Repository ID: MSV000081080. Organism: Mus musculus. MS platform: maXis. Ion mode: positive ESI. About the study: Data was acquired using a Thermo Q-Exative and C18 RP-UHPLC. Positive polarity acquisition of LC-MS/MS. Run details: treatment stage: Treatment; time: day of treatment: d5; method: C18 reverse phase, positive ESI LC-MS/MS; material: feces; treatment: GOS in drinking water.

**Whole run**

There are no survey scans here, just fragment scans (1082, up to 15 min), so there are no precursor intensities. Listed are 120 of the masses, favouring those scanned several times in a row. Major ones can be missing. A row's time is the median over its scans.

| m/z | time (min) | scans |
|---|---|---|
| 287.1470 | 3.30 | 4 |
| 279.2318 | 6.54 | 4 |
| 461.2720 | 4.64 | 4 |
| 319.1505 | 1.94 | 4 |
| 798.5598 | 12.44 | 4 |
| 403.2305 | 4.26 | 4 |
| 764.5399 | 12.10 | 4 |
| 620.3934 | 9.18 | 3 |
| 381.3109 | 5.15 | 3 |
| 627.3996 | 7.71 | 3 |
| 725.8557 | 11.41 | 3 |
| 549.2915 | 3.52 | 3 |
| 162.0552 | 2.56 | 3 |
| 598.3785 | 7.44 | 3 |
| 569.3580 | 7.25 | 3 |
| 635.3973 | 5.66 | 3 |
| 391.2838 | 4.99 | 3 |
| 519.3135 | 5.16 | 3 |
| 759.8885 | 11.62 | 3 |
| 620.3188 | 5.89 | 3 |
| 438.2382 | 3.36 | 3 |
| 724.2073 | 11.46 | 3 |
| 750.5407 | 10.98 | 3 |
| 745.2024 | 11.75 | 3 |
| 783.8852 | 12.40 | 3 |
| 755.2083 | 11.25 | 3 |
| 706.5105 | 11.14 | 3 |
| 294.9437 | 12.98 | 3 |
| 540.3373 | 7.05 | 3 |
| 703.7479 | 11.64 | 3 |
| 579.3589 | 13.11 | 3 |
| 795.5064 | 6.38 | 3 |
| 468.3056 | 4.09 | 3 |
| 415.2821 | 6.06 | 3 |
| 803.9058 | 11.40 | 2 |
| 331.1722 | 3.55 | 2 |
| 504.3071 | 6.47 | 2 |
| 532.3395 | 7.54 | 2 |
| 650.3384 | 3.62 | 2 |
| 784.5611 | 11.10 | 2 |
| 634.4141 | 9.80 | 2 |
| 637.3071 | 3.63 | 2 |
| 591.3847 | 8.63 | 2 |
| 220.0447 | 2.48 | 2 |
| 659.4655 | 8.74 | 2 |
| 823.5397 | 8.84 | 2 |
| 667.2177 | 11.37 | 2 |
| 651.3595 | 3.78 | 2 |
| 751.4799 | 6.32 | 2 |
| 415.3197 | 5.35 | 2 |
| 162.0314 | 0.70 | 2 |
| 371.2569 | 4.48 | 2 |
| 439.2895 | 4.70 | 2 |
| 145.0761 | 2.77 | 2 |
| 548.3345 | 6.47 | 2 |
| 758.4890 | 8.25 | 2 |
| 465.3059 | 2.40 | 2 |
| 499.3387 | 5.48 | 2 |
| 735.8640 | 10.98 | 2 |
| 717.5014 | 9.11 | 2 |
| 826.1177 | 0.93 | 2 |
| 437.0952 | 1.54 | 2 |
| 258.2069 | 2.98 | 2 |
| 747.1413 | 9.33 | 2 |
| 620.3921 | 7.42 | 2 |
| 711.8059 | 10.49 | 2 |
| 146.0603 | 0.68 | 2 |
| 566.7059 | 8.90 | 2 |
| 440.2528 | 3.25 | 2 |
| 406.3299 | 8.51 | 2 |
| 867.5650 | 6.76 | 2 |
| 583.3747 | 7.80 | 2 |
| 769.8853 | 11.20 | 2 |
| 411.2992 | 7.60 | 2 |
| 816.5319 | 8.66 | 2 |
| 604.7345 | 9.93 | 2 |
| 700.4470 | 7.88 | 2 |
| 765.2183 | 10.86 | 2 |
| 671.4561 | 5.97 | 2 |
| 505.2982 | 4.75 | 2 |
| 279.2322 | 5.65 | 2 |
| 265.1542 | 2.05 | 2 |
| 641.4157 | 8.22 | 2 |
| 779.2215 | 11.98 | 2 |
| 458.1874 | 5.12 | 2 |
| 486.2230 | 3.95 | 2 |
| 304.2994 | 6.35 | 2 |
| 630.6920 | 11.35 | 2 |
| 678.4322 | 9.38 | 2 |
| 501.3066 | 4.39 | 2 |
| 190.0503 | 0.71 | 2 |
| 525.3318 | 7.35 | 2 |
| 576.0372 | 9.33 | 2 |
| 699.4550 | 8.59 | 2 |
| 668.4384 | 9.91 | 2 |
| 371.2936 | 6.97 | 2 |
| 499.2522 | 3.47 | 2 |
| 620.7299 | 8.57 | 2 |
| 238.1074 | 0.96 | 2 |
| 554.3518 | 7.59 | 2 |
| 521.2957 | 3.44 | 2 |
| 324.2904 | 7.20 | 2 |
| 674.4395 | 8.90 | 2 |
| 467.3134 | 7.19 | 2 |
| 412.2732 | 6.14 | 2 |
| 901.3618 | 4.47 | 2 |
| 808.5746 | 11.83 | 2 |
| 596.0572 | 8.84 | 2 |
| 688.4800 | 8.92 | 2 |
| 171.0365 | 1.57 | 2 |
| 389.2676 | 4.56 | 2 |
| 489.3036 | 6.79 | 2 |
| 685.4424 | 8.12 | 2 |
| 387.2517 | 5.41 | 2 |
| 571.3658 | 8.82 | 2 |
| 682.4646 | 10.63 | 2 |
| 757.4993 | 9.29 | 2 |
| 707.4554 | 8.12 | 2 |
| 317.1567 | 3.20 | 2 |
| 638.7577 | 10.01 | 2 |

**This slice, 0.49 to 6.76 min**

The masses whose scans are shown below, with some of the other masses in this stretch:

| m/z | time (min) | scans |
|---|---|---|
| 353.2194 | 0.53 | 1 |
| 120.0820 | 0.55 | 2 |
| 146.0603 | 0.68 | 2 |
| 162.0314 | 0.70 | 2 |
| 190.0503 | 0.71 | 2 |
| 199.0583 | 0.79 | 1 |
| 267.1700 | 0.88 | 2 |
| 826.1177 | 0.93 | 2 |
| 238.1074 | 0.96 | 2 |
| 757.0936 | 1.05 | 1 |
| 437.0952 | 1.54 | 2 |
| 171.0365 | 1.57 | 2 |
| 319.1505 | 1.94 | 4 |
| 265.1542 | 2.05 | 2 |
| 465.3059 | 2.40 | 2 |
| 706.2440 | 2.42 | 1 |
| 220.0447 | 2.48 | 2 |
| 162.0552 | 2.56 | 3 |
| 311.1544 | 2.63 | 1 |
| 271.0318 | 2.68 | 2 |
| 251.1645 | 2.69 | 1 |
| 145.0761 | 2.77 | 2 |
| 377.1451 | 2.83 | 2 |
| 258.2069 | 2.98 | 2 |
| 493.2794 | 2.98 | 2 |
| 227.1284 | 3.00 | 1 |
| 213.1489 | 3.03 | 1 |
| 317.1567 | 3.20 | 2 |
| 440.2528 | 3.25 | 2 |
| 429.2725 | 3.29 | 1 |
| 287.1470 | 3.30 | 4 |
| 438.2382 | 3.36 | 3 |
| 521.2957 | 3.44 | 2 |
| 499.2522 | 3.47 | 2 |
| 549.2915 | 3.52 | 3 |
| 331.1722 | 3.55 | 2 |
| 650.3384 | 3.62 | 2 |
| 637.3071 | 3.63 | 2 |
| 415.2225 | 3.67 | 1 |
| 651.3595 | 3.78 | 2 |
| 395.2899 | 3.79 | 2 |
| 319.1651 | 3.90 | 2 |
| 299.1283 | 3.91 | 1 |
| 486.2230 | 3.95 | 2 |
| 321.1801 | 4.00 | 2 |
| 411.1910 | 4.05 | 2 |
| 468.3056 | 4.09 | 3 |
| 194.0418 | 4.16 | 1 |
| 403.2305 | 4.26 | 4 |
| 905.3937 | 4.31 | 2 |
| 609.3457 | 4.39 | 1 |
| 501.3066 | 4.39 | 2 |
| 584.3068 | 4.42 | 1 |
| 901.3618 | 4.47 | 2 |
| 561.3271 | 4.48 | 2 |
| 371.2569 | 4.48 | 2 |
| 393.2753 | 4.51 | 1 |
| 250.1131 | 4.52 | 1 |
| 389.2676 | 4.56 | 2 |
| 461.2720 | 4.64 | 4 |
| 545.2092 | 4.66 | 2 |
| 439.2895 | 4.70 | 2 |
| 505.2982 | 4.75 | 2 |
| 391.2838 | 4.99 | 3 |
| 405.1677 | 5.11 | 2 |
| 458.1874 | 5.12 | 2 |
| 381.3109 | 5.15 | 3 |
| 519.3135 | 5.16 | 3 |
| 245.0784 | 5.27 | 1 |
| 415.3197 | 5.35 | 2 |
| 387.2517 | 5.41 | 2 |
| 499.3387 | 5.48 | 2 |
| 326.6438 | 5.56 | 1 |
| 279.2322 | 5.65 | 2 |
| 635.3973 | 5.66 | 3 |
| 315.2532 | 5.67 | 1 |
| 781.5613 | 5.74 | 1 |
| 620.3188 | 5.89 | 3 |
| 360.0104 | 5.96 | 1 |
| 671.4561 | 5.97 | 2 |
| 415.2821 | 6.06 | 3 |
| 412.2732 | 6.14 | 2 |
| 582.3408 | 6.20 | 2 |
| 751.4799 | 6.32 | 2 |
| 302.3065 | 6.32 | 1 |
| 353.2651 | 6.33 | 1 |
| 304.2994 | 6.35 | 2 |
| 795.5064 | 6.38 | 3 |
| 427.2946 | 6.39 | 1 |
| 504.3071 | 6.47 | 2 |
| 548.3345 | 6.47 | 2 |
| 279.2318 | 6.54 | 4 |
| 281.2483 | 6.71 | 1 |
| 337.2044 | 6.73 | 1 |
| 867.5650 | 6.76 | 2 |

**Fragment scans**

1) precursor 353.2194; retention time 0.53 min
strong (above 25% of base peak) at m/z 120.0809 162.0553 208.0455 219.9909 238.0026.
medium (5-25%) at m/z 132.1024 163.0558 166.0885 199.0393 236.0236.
Low-mass fragments fit 132.1024 C6H14NO2+, 120.0809 C8H10N+.

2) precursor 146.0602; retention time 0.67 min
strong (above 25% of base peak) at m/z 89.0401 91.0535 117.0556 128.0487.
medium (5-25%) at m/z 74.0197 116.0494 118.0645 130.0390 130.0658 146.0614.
Ion formula C9H8NO+; adduct and structure open.

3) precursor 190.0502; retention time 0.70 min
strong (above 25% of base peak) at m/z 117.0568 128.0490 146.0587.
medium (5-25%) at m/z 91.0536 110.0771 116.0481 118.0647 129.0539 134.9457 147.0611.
Likely formula C10H7NO3 ([M+H]+, ion C10H8NO3+). Likely class: Quinolines and derivatives.
Peak assignments: 91.0536 = C7H7+ (loss of C3HNO3); 117.0568 = C8H7N+•; 118.0647 = C8H8N+ (loss of C2O3); 128.0490 = C9H6N+ (loss of CH2O3)
Structure candidates for C10H7NO3 [M+H]+, most likely first: O=C(O)c1ccc(O)c2ncccc12 0.07; 1-oxidoquinolin-1-ium-6-carboxylic acid, O=C(O)c1ccc2c(ccc[n+]2[O-])c1 0.03; other 0.90

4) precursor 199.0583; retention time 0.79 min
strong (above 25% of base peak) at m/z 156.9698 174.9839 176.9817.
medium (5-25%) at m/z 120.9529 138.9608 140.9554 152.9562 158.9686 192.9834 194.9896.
No annotation.

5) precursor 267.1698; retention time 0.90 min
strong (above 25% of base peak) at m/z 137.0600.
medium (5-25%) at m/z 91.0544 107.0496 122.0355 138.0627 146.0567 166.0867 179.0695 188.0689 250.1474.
Likely formula C14H22N2O3 ([M+H]+, ion C14H23N2O3+). Likely class: Phenols.
Peak assignments: 91.0544 = C7H7+; 107.0496 = C7H7O+; 137.0600 = C8H9O2+; 166.0867 = C9H12NO2+; 179.0695 = C10H11O3+ (loss of C4H12N2)

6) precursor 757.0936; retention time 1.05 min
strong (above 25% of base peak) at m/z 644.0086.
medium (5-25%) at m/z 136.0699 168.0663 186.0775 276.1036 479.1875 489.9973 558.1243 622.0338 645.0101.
Low-mass fragments fit 168.0663 C8H10NO3+.

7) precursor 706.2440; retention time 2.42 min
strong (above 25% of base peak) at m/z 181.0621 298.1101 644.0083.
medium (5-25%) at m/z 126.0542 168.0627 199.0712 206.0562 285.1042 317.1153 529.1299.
No annotation.

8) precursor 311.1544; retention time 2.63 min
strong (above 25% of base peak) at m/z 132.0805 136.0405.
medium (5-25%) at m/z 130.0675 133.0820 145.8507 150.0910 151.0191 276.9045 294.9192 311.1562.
Low-mass fragments fit 132.0805 C9H10N+.

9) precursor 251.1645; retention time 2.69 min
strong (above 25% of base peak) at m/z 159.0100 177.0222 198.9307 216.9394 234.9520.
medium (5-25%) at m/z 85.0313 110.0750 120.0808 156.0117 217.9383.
Unknown.

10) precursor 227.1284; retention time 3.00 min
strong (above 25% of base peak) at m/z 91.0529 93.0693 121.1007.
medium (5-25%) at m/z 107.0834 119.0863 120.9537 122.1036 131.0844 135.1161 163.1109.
Tentative composition C12H19O4+.

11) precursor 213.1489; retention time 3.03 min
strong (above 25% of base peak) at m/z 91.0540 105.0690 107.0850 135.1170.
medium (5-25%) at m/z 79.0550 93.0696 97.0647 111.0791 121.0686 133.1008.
Ion formula C12H21O3+; adduct and structure open.
Peak assignments: 79.0550 = C6H7+; 91.0540 = C7H7+; 93.0696 = C7H9+; 97.0647 = C6H9O+; 105.0690 = C8H9+; 107.0850 = C8H11+; 133.1008 = C10H13+; 135.1170 = C10H15+ (loss of C2H6O3)
Structure candidates for C12H20O3 [M+H]+, most likely first: Dihydrojasmonic Acid, CCCCCC1C(=O)CCC1CC(=O)O 0.18; other 0.82

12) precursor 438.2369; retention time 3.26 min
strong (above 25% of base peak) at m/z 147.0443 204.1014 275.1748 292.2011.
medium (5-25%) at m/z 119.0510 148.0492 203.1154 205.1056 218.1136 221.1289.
Level 3: C25H31N3O4 | [M+H]+ | Dicoumaroyl Spermidine or isomer | O=C(C=Cc1ccc(O)cc1)NCCCCNCCCNC(=O)C=Cc1ccc(O)cc1. (Benzenoids > Benzene and substituted derivatives).
Peak assignments: 147.0443 = C9H7O2+; 204.1014 = C12H14NO2+; 221.1289 = C12H17N2O2+; 275.1748 = C16H23N2O2+; 292.2011 = C16H26N3O2+

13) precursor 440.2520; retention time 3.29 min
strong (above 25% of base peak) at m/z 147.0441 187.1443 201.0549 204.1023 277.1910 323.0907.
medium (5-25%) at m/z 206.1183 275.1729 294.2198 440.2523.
Likely formula C25H33N3O4 ([M+H]+, ion C25H34N3O4+).
Peak assignments: 147.0441 = C9H7O2+; 187.1443 = C9H19N2O2+; 201.0549 = C12H9O3+; 204.1023 = C12H14NO2+; 206.1183 = C12H16NO2+; 277.1910 = C16H25N2O2+; 294.2198 = C18H30O3+•; 440.2523 = precursor
Structure candidates for C25H33N3O4 [M+H]+, most likely first: O=C(C=Cc1ccc(O)cc1)NCCCNCCCCNC(=O)CCc1ccc(O)cc1 (in silico) 0.09; NCCCCN(CCCNC(=O)C=Cc1ccc(O)cc1)C(=O)CCc1ccc(O)cc1 (in silico) 0.03; other 0.88

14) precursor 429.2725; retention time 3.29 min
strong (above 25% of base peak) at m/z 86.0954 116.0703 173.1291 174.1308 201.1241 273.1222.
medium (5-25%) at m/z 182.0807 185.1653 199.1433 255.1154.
Tentative composition C20H37N4O6+. This scan alone may not settle the call.
Peak assignments: 116.0703 = C5H10NO2+; 173.1291 = C8H17N2O2+; 182.0807 = C9H12NO3+; 185.1653 = C10H21N2O+; 199.1433 = C10H19N2O2+; 201.1241 = C9H17N2O3+; 273.1222 = C12H19NO6+•

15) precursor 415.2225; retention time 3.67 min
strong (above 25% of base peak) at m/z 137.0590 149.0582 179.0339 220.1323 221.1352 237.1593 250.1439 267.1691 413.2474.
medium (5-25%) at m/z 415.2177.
Likely formula C23H30N2O5 ([M+H]+, ion C23H31N2O5+). Likely class: Phenols.
Peak assignments: 137.0590 = C8H9O2+; 179.0339 = C9H7O4+; 220.1323 = C13H18NO2+; 237.1593 = C13H21N2O2+; 250.1439 = C14H20NO3+; 267.1691 = C14H23N2O3+
Structure candidates for C23H30N2O5 [M+H]+, most likely first: COc1cc(CCC(=O)NCCCCNC(=O)CCc2ccc(O)cc2)ccc1O (in silico) 0.19; other 0.81

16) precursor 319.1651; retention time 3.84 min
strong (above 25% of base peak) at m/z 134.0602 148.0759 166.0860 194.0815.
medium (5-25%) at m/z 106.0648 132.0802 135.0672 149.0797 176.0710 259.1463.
Likely formula C17H22N2O4 ([M+H]+, ion C17H23N2O4+).
Peak assignments: 106.0648 = C7H8N+; 132.0802 = C9H10N+; 134.0602 = C8H8NO+; 148.0759 = C9H10NO+; 166.0860 = C9H12NO2+; 176.0710 = C10H10NO2+; 194.0815 = C10H12NO3+

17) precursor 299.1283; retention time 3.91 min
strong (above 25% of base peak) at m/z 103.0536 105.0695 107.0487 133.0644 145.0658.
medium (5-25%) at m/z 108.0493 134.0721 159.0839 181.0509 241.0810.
Ion formula C18H19O4+; adduct and structure open.
Peak assignments: 103.0536 = C8H7+; 105.0695 = C8H9+; 107.0487 = C7H7O+; 133.0644 = C9H9O+; 134.0721 = C9H10O+•
Structure candidates for C18H18O4 [M+H]+, most likely first: Enterolactone, O=C1OCC(Cc2cccc(O)c2)C1Cc1cccc(O)c1 0.22; 3,4-bis[(4-hydroxyphenyl)methyl]oxolan-2-one, O=C1OCC(Cc2ccc(O)cc2)C1Cc1ccc(O)cc1 0.07; other 0.71

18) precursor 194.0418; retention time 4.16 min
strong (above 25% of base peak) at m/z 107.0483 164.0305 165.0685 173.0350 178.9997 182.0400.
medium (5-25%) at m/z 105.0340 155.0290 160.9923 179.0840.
Neutral losses: CH2O to 164.0305.

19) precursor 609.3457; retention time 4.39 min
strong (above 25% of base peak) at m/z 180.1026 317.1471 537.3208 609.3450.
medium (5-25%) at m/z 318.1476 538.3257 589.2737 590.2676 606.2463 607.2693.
Unassigned.

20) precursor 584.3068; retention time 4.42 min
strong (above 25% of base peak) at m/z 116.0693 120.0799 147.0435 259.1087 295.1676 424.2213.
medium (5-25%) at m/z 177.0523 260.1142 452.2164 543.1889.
Low-mass fragments fit 120.0799 C8H10N+.

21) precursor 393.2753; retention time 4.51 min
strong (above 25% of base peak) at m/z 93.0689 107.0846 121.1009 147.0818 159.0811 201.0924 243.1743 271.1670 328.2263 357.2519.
Tentative composition C22H37N2O4+. This scan alone may not settle the call.

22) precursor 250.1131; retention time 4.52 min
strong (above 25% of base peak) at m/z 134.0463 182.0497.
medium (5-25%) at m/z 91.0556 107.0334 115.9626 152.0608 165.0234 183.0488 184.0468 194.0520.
Likely formula C11H15N5S ([M+H]+, ion C11H16N5S+). This scan alone may not settle the call.
Peak assignments: 134.0463 = C5H4N5+; 165.0234 = C6H5N4S+ (loss of C5H11N); 182.0497 = C6H8N5S+ (loss of C5H8)
Structure candidates for C11H15N5S [M+H]+, most likely first: N-(3-methylbut-2-enyl)-2-methylsulfanyl-7H-purin-6-amine, CSc1nc(NCC=C(C)C)c2[nH]cnc2n1 0.25; N-(3-methylbut-3-enyl)-2-methylsulfanyl-7H-purin-6-amine, C=C(C)CCNc1nc(SC)nc2nc[nH]c12 0.03; other 0.72

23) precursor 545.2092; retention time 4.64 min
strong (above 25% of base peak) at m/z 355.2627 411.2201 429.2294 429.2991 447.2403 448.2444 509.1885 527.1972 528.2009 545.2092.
Neutral losses: H2O to 527.1972, 2 H2O to 509.1885. Ranked ion formulas (unconfirmed): C23H37N4O7S2+ 0.09.

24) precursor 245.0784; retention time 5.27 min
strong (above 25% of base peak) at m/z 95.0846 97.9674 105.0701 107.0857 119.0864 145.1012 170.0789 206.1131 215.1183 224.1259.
Tentative composition C12H14NaO4+. Much of the strong signal is not assigned to this ion.

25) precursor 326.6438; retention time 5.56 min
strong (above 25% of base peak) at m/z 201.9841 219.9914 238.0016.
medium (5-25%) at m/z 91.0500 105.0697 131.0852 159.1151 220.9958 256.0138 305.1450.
Low-mass fragments fit 105.0697 C8H9+.

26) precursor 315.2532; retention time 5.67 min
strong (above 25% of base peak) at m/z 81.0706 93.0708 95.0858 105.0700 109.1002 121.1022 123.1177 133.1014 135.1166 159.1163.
Likely formula C18H34O4 ([M+H]+, ion C18H35O4+).
Peak assignments: 81.0706 = C6H9+; 93.0708 = C7H9+; 95.0858 = C7H11+; 105.0700 = C8H9+; 109.1002 = C8H13+; 121.1022 = C9H13+; 123.1177 = C9H15+; 133.1014 = C10H13+; 135.1166 = C10H15+; 159.1163 = C12H15+
Structure candidates for C18H34O4 [M+H]+, most likely first: 18-hydroxy-(9,10)-epoxy-octadecanoate, O=C(O)CCCCCCCC1OC1CCCCCCCCO 0.11; other 0.89

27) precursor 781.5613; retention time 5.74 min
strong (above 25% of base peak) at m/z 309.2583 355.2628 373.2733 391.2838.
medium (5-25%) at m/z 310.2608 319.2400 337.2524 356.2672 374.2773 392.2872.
Ion formula C48H77O8+; adduct and structure open. Likely class: Steroids and steroid derivatives.
Peak assignments: 309.2583 = C23H33+; 337.2524 = C24H33O+; 355.2628 = C24H35O2+; 373.2733 = C24H37O3+; 391.2838 = C24H39O4+

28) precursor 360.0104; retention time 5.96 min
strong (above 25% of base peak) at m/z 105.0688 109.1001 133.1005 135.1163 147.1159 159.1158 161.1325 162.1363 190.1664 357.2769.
Low-mass fragments fit 147.1159 C11H15+, 135.1163 C10H15+, 133.1005 C10H13+.

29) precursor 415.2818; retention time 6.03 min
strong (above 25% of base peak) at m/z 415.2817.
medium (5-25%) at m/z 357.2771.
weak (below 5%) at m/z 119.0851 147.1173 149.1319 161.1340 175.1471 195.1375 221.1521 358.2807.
Ion formula C24H40NaO4+; adduct and structure open. Likely class: Steroids and steroid derivatives.
Peak assignments: 119.0851 = C9H11+; 147.1173 = C11H15+; 149.1319 = C11H17+; 195.1375 = C12H19O2+; 221.1521 = C12H22NaO2+; 415.2817 = precursor

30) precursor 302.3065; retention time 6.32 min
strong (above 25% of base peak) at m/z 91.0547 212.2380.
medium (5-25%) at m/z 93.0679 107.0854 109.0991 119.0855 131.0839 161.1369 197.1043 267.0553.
Low-mass fragments fit 91.0547 C7H7+. Ranked ion formulas (unconfirmed): C18H40NO2+ 0.30.

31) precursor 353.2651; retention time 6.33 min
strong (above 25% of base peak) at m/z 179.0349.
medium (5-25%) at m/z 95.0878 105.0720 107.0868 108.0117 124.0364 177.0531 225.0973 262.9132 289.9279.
Not annotated.

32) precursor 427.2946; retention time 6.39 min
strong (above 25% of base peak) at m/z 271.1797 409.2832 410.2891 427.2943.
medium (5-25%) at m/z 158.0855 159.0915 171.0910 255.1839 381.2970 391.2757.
Ion formula C26H39N2O3+; adduct and structure open.
Peak assignments: 159.0915 = C10H11N2+; 171.0910 = C11H11N2+; 271.1797 = C17H23N2O+; 391.2757 = C26H35N2O+ (loss of 2 H2O); 409.2832 = C26H37N2O2+ (loss of H2O); 427.2943 = precursor

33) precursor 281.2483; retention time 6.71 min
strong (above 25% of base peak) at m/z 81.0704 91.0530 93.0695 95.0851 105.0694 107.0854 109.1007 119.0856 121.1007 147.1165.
Ion formula C18H33O2+; adduct and structure open. Likely class: Fatty Acyls.
Peak assignments: 81.0704 = C6H9+; 93.0695 = C7H9+; 95.0851 = C7H11+; 105.0694 = C8H9+; 107.0854 = C8H11+; 109.1007 = C8H13+; 119.0856 = C9H11+; 121.1007 = C9H13+; 147.1165 = C11H15+

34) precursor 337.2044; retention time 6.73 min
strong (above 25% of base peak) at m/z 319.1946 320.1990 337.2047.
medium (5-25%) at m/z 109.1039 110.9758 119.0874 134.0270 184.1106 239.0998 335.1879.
Neutral losses: H2O to 319.1946.

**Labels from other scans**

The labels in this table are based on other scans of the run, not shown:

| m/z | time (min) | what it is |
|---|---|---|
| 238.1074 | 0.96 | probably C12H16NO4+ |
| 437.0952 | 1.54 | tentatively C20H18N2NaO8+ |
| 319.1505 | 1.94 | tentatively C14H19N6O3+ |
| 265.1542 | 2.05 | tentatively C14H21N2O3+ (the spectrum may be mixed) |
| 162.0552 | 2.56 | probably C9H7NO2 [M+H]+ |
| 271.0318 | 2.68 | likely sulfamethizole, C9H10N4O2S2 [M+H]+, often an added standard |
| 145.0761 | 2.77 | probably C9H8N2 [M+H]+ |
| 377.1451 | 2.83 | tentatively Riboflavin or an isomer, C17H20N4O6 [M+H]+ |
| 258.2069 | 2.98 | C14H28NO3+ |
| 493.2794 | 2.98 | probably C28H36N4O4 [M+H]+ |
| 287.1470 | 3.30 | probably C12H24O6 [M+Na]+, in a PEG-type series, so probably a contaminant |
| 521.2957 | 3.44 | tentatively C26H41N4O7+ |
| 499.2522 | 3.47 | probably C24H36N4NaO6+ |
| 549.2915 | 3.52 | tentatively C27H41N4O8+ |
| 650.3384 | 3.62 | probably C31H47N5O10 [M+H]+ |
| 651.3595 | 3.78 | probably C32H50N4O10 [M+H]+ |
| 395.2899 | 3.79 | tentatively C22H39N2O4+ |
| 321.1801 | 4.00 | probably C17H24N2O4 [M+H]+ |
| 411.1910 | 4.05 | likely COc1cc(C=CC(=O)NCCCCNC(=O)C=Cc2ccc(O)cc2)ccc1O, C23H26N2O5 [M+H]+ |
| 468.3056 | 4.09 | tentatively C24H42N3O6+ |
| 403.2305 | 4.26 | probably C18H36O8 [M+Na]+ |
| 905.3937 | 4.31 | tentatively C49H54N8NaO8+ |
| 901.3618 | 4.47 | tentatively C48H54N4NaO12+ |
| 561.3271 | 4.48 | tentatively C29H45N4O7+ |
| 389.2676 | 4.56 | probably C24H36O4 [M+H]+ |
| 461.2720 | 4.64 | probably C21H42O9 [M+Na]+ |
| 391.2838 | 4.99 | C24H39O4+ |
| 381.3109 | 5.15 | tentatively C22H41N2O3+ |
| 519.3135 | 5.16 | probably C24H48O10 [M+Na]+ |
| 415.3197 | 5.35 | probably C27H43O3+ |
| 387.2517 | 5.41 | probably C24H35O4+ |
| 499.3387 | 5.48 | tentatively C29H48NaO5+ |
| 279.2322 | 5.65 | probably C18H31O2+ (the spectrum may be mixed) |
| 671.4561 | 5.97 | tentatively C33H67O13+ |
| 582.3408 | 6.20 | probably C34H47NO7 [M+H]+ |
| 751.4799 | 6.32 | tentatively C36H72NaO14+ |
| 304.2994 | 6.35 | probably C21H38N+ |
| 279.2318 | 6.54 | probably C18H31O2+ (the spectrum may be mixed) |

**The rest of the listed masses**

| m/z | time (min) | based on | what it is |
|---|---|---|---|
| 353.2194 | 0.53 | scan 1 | not assigned |
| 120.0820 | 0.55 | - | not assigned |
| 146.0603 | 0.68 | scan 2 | probably C9H8NO+ |
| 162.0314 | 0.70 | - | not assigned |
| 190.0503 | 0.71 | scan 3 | probably C10H7NO3 [M+H]+ |
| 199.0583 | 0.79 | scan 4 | not assigned |
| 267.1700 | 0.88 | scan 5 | probably C14H22N2O3 [M+H]+ |
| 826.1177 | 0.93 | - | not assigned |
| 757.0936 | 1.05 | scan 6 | not assigned |
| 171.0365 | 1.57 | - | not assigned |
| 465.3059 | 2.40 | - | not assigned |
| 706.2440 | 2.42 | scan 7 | not assigned |
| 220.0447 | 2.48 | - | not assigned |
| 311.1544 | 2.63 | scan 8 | not assigned |
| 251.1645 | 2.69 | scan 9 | not assigned |
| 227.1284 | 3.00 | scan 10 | tentatively C12H19O4+ |
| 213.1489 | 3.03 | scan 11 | C12H21O3+ |
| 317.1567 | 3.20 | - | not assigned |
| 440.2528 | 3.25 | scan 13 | probably C25H33N3O4 [M+H]+ |
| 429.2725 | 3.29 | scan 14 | tentatively C20H37N4O6+ |
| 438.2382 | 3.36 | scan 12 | tentatively Dicoumaroyl Spermidine or an isomer, C25H31N3O4 [M+H]+ |
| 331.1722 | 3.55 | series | likely an ethoxylated polymer, in a series 44.026 Da apart in neutral mass |
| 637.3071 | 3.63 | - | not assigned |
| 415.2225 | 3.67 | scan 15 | probably C23H30N2O5 [M+H]+ |
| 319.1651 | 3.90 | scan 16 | probably C17H22N2O4 [M+H]+ |
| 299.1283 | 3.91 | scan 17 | C18H19O4+ |
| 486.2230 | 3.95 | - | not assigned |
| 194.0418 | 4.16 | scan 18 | not assigned |
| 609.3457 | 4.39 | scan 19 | not assigned |
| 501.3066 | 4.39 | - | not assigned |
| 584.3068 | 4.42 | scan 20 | not assigned |
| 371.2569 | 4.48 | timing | probably [M+H-H2O]+ of the molecule that gives 389.2676 (C24H36O4) |
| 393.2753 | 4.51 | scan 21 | tentatively C22H37N2O4+ |
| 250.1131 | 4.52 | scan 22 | probably C11H15N5S [M+H]+ |
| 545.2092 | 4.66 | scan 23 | not assigned |
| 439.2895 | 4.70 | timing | probably [M+H]+ of the molecule that gives 461.2720 (C21H42O9) |
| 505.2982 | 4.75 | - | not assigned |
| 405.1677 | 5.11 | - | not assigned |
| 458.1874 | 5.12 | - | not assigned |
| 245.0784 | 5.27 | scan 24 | tentatively C12H14NaO4+ (the spectrum may be mixed) |
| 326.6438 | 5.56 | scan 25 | not assigned |
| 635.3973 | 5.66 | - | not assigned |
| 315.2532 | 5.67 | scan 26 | probably C18H34O4 [M+H]+ |
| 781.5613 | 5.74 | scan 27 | C48H77O8+ |
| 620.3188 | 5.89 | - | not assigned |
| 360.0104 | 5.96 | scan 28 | not assigned |
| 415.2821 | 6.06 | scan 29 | C24H40NaO4+ |
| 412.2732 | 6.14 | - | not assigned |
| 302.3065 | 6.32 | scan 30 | not assigned |
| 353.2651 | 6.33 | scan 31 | not assigned |
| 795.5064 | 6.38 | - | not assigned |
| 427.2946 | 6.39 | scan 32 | C26H39N2O3+ |
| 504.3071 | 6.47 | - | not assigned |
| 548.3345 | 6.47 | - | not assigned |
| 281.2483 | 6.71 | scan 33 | C18H33O2+ |
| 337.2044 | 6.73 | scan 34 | not assigned |
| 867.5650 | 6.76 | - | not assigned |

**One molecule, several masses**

- At 4.56 min, 2 masses probably come from one molecule, C24H36O4: 389.2676 [M+H]+ and 371.2569 [M+H-H2O]+.
- At 4.64 min, 2 masses probably come from one molecule, C21H42O9: 461.2720 [M+Na]+ and 439.2895 [M+H]+.